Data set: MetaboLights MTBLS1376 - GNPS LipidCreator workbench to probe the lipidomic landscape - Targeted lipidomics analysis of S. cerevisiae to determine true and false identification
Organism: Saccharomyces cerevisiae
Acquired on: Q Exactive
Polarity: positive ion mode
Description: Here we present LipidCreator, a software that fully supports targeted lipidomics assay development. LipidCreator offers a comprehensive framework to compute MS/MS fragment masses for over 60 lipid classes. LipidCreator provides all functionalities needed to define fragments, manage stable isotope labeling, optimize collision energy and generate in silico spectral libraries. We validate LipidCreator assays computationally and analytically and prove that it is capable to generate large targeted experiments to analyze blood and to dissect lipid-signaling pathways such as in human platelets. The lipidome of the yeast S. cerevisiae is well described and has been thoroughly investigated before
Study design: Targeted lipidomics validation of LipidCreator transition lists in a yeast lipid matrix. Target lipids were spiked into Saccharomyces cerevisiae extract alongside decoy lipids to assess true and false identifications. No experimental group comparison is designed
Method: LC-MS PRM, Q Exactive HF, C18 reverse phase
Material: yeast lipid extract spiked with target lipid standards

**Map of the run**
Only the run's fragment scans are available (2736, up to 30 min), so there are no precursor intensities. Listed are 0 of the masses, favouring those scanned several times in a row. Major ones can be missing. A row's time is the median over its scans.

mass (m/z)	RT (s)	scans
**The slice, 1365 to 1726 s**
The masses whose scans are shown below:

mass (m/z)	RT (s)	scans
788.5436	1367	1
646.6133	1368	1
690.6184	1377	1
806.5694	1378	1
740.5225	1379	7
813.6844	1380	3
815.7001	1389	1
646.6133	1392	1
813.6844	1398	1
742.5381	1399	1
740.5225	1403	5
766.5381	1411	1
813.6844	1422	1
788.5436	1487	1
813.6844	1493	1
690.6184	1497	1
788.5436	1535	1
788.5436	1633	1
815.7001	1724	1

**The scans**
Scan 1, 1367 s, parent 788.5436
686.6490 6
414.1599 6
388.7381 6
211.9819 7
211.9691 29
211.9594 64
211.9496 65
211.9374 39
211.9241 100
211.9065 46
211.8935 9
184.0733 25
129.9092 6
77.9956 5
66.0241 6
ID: Best ion formula, uncertain: C42H79NO10P+. Much of the strong signal is not assigned to this ion.

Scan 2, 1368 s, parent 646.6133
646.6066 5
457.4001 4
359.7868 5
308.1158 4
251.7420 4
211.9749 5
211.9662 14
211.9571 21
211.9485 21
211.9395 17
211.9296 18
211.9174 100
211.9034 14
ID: Likely inorganic or metal-containing ion. A better scan would help confirm this.

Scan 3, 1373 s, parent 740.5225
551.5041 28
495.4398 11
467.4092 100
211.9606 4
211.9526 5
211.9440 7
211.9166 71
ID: Best ion formula, uncertain: C41H75NO8P+.
Fragment ions:
- 551.5041 C35H67O4+
- 495.4398 C31H59O4+
- 467.4092 C29H55O4+

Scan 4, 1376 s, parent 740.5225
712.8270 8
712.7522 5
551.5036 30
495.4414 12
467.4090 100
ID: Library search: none. Ranked ion formulas (unconfirmed): C41H75NO8P+ 0.73. The first would be C41H74NO8P as [M+H]+. Under C41H75NO8P+: peaks explained: 551.5036 C35H67O4+, 495.4414 C31H59O4+, 467.4090 C29H55O4+.

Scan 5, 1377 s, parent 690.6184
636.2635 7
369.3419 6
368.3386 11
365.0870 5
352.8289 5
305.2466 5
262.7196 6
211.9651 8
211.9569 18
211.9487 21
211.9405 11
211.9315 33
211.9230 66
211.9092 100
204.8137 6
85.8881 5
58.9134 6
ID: Likely inorganic or metal-containing ion.

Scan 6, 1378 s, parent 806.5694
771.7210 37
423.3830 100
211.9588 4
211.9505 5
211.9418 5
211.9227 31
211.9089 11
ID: Best ion formula, uncertain: C46H81NO8P+.
Fragment ions:
- 423.3830 C27H51O3+

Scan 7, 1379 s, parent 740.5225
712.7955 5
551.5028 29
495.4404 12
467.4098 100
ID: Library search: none. Ranked ion formulas (unconfirmed): C41H75NO8P+ 0.76. The first would be C41H74NO8P as [M+H]+. Under C41H75NO8P+: assigned ions: 551.5028 C35H67O4+, 495.4404 C31H59O4+, 467.4098 C29H55O4+.

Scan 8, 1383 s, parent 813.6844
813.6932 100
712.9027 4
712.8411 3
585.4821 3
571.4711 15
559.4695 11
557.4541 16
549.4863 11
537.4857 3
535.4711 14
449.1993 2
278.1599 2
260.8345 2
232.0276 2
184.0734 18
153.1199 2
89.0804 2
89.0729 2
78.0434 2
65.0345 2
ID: Lipid: SM 42:2;O2 (C47H93N2O6P, [M+H]+).
Fragment ions:
- 813.6932 C47H94N2O6P+ (precursor)
- 184.0734 C5H15NO4P+

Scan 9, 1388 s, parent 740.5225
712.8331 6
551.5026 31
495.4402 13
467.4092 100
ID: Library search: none. Ranked ion formulas (unconfirmed): C41H75NO8P+ 0.65. The first would be C41H74NO8P as [M+H]+. Under C41H75NO8P+: fragment formulas: 551.5026 C35H67O4+, 495.4402 C31H59O4+, 467.4092 C29H55O4+.

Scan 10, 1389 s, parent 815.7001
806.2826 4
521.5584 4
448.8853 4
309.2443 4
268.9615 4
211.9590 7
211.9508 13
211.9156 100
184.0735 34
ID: The ion is C47H96N2O6P+. Much of the strong signal is not assigned to this ion.

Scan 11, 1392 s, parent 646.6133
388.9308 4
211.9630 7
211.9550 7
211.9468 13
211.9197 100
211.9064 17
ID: Likely inorganic or metal-containing ion.

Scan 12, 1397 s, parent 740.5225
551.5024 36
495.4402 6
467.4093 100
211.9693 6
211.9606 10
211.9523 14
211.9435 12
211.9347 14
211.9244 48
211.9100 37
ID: Best ion formula, uncertain: C41H75NO8P+.
Fragment ions:
- 551.5024 C35H67O4+
- 495.4402 C31H59O4+
- 467.4093 C29H55O4+

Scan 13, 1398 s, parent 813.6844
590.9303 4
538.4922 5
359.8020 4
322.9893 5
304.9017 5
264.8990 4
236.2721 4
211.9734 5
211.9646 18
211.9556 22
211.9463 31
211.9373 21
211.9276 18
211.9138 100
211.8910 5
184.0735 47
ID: Best ion formula, uncertain: C47H94N2O6P+. Much of the strong signal is not assigned to this ion.

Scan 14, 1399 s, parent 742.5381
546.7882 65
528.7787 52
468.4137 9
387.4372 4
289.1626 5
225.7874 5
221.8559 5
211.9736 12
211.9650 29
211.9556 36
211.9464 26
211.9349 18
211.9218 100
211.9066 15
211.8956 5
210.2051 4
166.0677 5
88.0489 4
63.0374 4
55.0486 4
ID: Best ion formula, uncertain: C41H77NO8P+. A better scan would help confirm this. Much of the strong signal is not assigned to this ion.

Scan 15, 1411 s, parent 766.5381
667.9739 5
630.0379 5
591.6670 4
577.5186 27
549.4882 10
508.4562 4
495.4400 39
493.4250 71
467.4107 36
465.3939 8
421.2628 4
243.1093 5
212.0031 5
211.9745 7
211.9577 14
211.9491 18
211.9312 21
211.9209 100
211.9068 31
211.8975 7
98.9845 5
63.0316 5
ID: Best ion formula, uncertain: C43H77NO8P+. The call may need more than this one scan.

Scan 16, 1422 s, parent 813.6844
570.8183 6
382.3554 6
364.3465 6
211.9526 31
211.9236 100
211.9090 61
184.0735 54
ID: Fragments are those of a sphingomyelin. Mass fits SM 42:2;O2, C47H93N2O6P, as [M+H]+.
Fragment ions:
- 184.0735 C5H15NO4P+

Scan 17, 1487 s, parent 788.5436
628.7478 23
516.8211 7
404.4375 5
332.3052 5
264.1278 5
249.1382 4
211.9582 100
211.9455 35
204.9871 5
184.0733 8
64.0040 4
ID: Best ion formula, uncertain: C42H79NO10P+.

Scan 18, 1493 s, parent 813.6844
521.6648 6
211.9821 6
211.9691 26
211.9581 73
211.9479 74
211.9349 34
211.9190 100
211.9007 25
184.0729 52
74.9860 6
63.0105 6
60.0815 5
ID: Lipid: SM 42:2;O2 (C47H93N2O6P, [M+H]+).
Fragment ions:
- 184.0729 C5H15NO4P+
- 60.0815 C3H10N+

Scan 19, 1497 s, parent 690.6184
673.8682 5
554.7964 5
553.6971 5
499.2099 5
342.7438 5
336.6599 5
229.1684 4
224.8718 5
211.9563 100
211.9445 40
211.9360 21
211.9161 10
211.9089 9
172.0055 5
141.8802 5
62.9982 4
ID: Likely inorganic or metal-containing ion.

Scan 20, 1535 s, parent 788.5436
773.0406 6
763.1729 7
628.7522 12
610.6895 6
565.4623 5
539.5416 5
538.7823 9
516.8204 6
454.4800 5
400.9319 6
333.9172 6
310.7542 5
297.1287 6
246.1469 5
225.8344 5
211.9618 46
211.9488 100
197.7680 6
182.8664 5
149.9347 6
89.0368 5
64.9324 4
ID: Best ion formula, uncertain: C42H79NO10P+. Much of the strong signal is not assigned to this ion.

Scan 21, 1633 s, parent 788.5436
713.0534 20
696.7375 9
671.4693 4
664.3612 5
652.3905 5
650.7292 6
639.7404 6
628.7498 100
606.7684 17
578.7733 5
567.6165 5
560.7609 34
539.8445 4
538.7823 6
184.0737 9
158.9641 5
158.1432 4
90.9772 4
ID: Best ion formula, uncertain: C42H79NO10P+. Much of the strong signal is not assigned to this ion.

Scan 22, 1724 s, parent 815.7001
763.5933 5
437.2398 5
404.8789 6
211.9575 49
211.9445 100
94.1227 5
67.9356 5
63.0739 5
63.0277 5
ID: Best ion formula, uncertain: C47H96N2O6P+. Much of the strong signal is not assigned to this ion.

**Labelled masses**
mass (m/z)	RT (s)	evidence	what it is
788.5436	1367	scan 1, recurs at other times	tentatively C42H79NO10P+ (the spectrum may be mixed) (perhaps background, or a peak's tail)
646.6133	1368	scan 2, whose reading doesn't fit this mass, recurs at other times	unknown (perhaps background, or a peak's tail)
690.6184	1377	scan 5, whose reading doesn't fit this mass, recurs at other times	unknown (perhaps background, or a peak's tail)
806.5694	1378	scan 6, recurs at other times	tentatively C46H81NO8P+ (perhaps background, or a peak's tail)
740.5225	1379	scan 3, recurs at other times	tentatively C41H75NO8P+ (perhaps background, or a peak's tail)
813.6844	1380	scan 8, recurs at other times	SM 42:2;O2, C47H93N2O6P [M+H]+ (perhaps background, or a peak's tail)
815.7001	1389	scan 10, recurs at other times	probably C47H96N2O6P+ (the spectrum may be mixed) (perhaps background, or a peak's tail)
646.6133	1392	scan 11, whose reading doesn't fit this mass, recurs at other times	unknown (perhaps background, or a peak's tail)
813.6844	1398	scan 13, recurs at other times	tentatively C47H94N2O6P+ (the spectrum may be mixed) (perhaps background, or a peak's tail)
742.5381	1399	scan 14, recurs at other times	tentatively C41H77NO8P+ (the spectrum may be mixed) (perhaps background, or a peak's tail)
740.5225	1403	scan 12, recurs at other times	tentatively C41H75NO8P+ (perhaps background, or a peak's tail)
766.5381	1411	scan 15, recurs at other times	tentatively C43H77NO8P+ (perhaps background, or a peak's tail)
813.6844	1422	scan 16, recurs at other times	SM 42:2;O2, C47H93N2O6P [M+H]+ (perhaps background, or a peak's tail)
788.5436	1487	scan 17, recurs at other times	tentatively C42H79NO10P+ (perhaps background, or a peak's tail)
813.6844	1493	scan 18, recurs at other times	SM 42:2;O2, C47H93N2O6P [M+H]+ (perhaps background, or a peak's tail)
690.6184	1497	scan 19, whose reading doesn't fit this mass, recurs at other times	unknown (perhaps background, or a peak's tail)
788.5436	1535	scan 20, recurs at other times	tentatively C42H79NO10P+ (the spectrum may be mixed) (perhaps background, or a peak's tail)
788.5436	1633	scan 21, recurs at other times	tentatively C42H79NO10P+ (the spectrum may be mixed) (perhaps background, or a peak's tail)
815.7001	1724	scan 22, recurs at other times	tentatively C47H96N2O6P+ (the spectrum may be mixed) (perhaps background, or a peak's tail)